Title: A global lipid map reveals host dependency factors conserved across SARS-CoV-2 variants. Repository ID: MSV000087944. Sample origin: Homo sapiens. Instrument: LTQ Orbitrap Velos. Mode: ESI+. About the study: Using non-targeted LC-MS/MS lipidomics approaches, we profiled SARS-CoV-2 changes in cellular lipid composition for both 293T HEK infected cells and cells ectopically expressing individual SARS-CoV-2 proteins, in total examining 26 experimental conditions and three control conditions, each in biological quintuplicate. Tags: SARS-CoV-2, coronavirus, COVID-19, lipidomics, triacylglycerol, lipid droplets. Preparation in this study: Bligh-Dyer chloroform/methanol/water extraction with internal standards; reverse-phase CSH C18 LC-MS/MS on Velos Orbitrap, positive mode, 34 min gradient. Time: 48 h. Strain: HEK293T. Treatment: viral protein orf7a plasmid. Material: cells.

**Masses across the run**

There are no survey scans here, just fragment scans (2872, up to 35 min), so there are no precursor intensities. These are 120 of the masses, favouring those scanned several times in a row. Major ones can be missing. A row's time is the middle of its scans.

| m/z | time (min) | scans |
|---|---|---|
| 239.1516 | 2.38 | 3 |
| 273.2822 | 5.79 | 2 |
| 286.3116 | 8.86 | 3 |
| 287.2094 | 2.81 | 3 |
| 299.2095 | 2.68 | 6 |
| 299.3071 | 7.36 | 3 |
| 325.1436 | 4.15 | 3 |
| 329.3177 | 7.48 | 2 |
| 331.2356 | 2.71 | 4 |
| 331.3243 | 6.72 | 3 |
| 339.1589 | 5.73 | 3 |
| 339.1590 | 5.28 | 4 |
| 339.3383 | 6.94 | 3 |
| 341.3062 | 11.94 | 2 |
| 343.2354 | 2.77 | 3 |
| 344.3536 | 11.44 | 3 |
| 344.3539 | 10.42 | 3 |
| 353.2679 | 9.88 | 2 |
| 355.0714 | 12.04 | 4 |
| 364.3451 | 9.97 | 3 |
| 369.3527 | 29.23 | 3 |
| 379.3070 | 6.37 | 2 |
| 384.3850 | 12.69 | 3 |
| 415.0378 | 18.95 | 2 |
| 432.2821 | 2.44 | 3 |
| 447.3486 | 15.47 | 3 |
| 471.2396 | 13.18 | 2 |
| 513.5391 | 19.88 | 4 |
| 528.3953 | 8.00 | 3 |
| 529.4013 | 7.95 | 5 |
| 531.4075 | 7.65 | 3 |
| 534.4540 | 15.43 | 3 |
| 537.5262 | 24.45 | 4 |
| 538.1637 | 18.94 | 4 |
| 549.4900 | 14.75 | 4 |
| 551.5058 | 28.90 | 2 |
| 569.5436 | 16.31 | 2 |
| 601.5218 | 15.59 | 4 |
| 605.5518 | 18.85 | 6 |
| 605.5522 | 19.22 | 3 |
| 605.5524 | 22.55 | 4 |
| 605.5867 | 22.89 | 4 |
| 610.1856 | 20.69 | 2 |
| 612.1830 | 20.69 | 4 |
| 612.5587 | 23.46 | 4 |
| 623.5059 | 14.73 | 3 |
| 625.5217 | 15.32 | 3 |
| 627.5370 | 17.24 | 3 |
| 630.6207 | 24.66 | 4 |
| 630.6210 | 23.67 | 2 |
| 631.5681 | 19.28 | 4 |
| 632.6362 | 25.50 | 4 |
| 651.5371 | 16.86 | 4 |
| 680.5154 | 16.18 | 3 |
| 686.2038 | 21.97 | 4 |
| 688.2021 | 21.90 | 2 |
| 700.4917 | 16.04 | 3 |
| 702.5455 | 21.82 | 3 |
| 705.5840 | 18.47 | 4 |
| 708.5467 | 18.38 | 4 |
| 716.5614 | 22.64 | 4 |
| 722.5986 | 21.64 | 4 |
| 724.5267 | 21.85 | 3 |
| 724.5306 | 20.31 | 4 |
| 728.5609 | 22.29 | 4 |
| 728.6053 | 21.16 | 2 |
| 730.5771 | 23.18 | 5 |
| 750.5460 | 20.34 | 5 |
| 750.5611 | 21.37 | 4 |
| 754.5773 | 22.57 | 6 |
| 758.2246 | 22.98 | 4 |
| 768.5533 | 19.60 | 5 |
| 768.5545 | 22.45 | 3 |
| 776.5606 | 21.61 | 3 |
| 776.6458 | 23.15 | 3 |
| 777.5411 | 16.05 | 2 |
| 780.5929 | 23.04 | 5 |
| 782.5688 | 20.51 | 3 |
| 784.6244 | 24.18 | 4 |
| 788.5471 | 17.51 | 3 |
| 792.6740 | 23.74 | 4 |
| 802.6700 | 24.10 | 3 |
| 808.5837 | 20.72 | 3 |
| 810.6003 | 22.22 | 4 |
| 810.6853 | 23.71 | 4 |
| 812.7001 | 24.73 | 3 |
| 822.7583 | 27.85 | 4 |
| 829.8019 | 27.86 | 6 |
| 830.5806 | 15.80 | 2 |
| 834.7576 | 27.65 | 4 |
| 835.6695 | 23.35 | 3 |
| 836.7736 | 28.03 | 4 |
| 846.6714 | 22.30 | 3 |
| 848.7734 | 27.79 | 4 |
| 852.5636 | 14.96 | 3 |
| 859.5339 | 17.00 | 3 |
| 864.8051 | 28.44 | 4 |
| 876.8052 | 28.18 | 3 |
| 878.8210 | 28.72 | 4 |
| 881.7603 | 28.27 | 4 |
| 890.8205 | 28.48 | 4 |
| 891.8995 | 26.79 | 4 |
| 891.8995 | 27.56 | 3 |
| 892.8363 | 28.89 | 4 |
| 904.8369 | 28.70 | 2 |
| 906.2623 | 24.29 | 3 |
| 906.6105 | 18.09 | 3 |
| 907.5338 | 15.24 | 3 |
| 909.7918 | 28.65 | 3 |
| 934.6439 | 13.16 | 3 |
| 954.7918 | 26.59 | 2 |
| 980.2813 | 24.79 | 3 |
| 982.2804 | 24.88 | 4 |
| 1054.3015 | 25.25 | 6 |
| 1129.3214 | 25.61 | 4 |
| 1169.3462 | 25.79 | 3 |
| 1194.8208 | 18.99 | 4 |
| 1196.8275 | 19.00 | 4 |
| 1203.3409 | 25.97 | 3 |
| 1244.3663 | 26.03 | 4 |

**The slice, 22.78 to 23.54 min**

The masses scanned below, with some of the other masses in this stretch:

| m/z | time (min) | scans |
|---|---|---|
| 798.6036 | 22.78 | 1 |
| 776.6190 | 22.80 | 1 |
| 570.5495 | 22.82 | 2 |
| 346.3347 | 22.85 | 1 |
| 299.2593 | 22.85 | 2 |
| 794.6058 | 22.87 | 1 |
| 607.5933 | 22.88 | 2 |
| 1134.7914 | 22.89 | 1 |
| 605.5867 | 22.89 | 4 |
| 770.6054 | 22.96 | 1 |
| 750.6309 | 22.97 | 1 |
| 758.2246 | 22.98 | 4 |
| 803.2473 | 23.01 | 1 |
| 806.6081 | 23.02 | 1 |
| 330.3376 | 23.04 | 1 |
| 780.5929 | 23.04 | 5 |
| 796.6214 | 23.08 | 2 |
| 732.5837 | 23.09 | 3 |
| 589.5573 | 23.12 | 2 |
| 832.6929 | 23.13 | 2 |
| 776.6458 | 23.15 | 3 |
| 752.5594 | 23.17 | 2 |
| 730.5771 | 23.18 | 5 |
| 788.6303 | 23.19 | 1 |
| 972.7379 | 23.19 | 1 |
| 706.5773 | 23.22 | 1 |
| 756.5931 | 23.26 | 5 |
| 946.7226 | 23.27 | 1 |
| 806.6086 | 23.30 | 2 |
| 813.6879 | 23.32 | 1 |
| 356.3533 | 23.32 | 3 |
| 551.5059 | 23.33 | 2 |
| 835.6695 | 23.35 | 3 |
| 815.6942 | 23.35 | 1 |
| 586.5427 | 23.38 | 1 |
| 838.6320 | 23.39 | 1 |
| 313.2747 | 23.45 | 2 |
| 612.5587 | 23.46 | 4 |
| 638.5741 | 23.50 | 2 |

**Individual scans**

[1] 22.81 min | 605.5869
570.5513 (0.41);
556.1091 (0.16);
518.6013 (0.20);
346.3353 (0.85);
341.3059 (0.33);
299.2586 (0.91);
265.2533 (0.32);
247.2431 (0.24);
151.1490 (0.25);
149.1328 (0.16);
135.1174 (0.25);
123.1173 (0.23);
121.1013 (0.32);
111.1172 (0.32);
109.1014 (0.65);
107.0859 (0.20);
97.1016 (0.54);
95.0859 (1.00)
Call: Likely inorganic or metal-containing ion. This scan alone may not settle the call.

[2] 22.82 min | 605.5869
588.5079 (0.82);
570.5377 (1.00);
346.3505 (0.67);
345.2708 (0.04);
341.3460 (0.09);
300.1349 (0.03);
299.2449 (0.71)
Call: Likely inorganic or metal-containing ion. This scan alone may not settle the call.

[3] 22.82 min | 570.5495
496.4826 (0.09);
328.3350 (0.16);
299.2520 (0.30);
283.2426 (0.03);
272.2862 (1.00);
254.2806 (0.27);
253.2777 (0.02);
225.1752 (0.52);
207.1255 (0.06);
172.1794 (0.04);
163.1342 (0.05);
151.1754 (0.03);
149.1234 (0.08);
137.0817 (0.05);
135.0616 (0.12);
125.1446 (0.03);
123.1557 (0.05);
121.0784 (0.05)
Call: Best ion formula, uncertain: C35H72NO4+. This scan alone may not settle the call. Much of the strong signal is not assigned to this ion.

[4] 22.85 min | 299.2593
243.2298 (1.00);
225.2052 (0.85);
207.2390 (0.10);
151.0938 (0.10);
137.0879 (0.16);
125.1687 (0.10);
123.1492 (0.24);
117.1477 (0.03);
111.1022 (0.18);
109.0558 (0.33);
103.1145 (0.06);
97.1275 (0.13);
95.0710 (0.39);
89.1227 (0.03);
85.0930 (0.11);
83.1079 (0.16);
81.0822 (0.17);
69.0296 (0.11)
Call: Ion formula C18H35O3+; adduct and structure open. This scan alone may not settle the call. Much of the strong signal is not assigned to this ion.

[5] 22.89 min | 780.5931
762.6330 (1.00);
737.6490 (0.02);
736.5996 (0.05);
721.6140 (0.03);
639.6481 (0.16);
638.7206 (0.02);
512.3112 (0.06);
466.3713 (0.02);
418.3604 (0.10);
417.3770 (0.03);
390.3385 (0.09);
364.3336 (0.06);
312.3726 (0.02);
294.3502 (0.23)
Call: Best ion formula, uncertain: C45H83NO7P+. Much of the strong signal is not assigned to this ion.

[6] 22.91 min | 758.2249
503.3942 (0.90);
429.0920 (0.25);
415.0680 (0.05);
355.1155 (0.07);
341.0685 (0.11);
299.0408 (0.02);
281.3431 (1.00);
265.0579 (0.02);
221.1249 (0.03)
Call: Likely siloxane background ion. This scan alone may not settle the call.

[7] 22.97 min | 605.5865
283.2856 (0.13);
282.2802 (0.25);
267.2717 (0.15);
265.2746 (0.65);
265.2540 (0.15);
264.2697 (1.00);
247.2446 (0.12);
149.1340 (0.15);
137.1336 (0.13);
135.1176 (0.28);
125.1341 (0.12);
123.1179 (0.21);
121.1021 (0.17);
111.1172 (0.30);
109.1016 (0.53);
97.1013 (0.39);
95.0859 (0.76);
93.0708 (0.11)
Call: By mass alone: 137.1336 C10H17+, 135.1176 C10H15+, 123.1179 C9H15+, 121.1021 C9H13+, 111.1172 C8H15+, 109.1016 C8H13+, 97.1013 C7H13+, 95.0859 C7H11+, 93.0708 C7H9+.

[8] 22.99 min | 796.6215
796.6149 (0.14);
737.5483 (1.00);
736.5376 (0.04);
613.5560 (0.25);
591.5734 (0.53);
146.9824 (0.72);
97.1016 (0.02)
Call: Best ion formula, uncertain: C44H88NNaO7P+. Class: Glycerophospholipids.
Peak formulas, by exact mass: 146.9824 = C2H5NaO4P+; 737.5483 = C41H79NaO7P+ (C3H9N lost); 796.6149 = C44H88NNaO7P+ (precursor)

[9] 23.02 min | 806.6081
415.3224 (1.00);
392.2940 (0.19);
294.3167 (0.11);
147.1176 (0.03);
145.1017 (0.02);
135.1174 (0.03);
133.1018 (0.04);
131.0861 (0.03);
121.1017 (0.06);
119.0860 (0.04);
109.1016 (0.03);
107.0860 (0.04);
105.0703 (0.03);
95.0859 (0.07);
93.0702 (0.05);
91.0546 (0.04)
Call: Ion formula C47H85NO7P+; adduct and structure open. Class: Glycerophospholipids.
Peak formulas, by exact mass: 93.0702 = C7H9+; 95.0859 = C7H11+; 107.0860 = C8H11+; 119.0860 = C9H11+; 121.1017 = C9H13+; 133.1018 = C10H13+; 294.3167 = C20H40N+; 392.2940 = C20H43NO4P+; 415.3224 = C27H43O3+

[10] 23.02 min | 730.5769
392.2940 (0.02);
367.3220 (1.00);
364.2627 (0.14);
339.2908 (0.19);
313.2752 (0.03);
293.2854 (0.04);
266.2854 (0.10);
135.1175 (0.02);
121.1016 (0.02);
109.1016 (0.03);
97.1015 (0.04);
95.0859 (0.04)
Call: Ion formula C41H81NO7P+; adduct and structure open.
Peak formulas, by exact mass: 266.2854 = C18H36N+; 339.2908 = C21H39O3+; 364.2627 = C18H39NO4P+; 367.3220 = C23H43O3+

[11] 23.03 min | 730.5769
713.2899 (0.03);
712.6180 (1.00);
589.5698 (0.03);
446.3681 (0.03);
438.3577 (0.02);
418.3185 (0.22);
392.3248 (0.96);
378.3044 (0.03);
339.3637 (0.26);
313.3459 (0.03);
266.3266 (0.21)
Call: Best ion formula, uncertain: C41H81NO7P+. This scan alone may not settle the call.

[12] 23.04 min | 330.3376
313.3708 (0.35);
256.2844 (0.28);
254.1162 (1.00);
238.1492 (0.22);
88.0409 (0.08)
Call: Ion formula C20H44NO2+; adduct and structure open. Much of the strong signal is not assigned to this ion.

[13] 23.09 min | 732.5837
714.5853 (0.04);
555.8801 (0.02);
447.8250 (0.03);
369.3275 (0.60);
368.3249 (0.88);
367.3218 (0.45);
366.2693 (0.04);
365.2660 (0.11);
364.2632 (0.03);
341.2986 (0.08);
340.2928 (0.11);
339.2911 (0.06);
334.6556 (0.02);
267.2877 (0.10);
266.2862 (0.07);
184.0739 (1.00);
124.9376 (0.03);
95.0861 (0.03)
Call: Best ion formula, uncertain: C41H81NO7P+. What was isolated is the M+2 isotope of that ion.

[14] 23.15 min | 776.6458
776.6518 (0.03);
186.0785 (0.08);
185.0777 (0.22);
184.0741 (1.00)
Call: Likely the lipid PC O-36:1 (C44H88NO7P, [M+H]+). What was isolated is the M+2 isotope of that ion.

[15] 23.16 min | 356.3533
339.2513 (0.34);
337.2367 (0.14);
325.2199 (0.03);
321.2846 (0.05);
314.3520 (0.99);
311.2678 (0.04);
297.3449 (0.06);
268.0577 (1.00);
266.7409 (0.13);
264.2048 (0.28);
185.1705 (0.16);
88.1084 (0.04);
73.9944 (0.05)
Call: Best ion formula, uncertain: C22H46NO2+.

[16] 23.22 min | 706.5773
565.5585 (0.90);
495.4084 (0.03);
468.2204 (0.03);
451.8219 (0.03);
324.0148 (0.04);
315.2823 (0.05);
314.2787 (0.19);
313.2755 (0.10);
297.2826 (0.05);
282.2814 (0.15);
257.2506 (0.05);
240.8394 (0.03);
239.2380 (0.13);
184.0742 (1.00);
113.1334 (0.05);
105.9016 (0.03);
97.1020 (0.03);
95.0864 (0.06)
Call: Ion formula C39H81NO7P+; adduct and structure open. Class: Glycerophospholipids.
Peak formulas, by exact mass: 95.0864 = C7H11+; 113.1334 = C8H17+; 184.0742 = C5H15NO4P+; 239.2380 = C16H31O+; 282.2814 = C18H36NO+; 313.2755 = C19H37O3+; 565.5585 = C37H73O3+

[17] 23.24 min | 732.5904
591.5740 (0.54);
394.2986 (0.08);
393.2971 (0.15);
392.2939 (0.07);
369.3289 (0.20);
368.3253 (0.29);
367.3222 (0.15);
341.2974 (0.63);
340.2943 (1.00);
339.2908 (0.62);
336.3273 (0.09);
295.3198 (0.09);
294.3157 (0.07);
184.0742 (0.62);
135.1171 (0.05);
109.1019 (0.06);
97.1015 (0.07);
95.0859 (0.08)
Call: Best ion formula, uncertain: C41H83NO7P+. Class: Glycerophospholipids.
Peak formulas, by exact mass: 95.0859 = C7H11+; 97.1015 = C7H13+; 109.1019 = C8H13+; 135.1171 = C10H15+; 184.0742 = C5H15NO4P+; 294.3157 = C20H40N+; 336.3273 = C22H42NO+; 339.2908 = C21H39O3+; 367.3222 = C23H43O3+; 392.2939 = C20H43NO4P+; 591.5740 = C39H75O3+

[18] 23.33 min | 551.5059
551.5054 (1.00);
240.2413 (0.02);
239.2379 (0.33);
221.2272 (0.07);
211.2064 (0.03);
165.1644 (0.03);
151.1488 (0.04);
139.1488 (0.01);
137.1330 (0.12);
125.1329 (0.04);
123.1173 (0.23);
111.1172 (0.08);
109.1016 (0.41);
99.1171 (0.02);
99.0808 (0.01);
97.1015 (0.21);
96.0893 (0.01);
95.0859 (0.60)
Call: Ion formula C35H67O4+; adduct and structure open. Class: Glycerolipids.
Peak formulas, by exact mass: 95.0859 = C7H11+; 97.1015 = C7H13+; 109.1016 = C8H13+; 111.1172 = C8H15+; 123.1173 = C9H15+; 125.1329 = C9H17+; 137.1330 = C10H17+; 151.1488 = C11H19+; 165.1644 = C12H21+; 211.2064 = C14H27O+; 221.2272 = C16H29+; 239.2379 = C16H31O+; 551.5054 = C35H67O4+ (precursor)

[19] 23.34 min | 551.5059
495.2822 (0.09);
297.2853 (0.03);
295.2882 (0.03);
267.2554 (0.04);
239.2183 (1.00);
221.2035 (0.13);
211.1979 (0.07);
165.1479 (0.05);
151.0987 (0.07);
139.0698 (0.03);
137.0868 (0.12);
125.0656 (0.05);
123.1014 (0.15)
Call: Ion formula C35H67O4+; adduct and structure open. This scan alone may not settle the call. Much of the strong signal is not assigned to this ion.

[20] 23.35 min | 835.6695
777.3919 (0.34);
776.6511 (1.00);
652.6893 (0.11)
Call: Best ion formula, uncertain: C47H93N2NaO6P+. This ion alone may not settle the call.

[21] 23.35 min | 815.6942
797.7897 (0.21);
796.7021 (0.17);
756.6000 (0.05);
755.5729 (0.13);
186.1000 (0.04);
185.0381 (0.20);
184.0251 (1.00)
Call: Best ion formula, uncertain: C47H94N2O6P+. What was isolated is the M+2 isotope of that ion.

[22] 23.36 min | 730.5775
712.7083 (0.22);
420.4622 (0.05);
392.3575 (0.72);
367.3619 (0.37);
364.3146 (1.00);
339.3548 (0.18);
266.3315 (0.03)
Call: Best ion formula, uncertain: C41H81NO7P+. This scan alone may not settle the call.

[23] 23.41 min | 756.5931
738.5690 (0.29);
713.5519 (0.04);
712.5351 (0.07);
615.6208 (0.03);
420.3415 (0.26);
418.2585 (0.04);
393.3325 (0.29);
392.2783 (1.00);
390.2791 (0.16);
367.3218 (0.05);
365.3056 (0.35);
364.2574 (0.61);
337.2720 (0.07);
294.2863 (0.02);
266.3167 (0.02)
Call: Best ion formula, uncertain: C43H83NO7P+.

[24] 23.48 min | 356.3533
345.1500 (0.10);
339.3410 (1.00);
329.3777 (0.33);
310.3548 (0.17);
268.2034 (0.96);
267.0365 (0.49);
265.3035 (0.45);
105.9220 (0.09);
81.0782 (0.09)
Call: Best ion formula, uncertain: C22H46NO2+. Much of the strong signal is not assigned to this ion.

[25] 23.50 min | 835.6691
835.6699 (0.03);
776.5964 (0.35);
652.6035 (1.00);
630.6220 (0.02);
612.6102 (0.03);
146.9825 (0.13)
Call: [M+Na]+ of SM 42:2;O2, C47H93N2O6P.
Peak formulas, by exact mass: 146.9825 = C2H5NaO4P+; 776.5964 = C44H84NNaO6P+ (C3H9N lost); 835.6699 = C47H93N2NaO6P+ (precursor)

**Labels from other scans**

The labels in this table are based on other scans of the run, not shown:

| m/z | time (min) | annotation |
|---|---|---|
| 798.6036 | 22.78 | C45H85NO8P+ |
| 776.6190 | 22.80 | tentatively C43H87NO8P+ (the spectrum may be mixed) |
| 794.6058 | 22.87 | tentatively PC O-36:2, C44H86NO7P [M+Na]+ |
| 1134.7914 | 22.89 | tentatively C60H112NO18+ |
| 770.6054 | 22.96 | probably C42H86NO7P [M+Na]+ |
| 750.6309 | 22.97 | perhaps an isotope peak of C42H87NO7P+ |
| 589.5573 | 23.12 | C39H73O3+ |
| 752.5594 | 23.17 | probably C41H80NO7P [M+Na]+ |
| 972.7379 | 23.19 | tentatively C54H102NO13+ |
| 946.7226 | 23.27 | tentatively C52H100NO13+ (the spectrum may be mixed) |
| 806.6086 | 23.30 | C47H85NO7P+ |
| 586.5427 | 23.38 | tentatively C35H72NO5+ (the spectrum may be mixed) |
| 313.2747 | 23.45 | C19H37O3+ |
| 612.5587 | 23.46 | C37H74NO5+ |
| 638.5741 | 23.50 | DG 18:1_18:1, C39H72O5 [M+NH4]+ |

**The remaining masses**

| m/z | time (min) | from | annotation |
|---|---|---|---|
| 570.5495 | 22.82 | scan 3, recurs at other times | tentatively C35H72NO4+ (the spectrum may be mixed) (perhaps background, or a peak's tail) |
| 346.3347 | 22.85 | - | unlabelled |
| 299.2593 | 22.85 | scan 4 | probably C18H35O3+ (the spectrum may be mixed) |
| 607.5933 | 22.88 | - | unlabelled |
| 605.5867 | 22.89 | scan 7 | unlabelled |
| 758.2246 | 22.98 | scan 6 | probably a siloxane background ion |
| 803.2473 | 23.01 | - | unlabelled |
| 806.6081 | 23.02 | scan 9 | C47H85NO7P+ |
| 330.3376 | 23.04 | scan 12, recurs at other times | probably C20H44NO2+ (the spectrum may be mixed) (perhaps background, or a peak's tail) |
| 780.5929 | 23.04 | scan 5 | tentatively C45H83NO7P+ (the spectrum may be mixed) |
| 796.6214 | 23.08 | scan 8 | tentatively C44H88NNaO7P+ |
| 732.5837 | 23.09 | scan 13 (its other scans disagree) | perhaps an isotope peak of C41H81NO7P+ |
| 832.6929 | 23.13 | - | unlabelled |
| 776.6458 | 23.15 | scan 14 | perhaps an isotope peak of C44H89NO7P+ |
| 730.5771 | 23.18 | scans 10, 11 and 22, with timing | probably [M+H]+ of the molecule that gives 752.5594 (C41H80NO7P) |
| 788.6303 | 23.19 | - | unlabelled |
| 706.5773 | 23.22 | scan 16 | C39H81NO7P+ |
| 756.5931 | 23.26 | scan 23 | tentatively C43H83NO7P+ |
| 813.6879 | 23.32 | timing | probably [M+H]+ of the molecule that gives 835.6695 (SM 42:2;O2) |
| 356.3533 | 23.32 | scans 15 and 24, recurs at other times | tentatively C22H46NO2+ (perhaps background, or a peak's tail) |
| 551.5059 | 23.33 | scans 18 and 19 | C35H67O4+ |
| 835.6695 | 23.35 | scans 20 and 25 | SM 42:2;O2, C47H93N2O6P [M+Na]+ |
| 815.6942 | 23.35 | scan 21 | perhaps an isotope peak of C47H94N2O6P+ |
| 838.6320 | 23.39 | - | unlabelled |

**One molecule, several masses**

- At 23.17 min, 2 masses probably come from one molecule, C41H80NO7P: 752.5594 [M+Na]+ and 730.5771 [M+H]+.
- At 23.35 min, 2 masses probably come from one molecule, SM 42:2;O2 (C47H93N2O6P): 835.6695 [M+Na]+ and 813.6879 [M+H]+.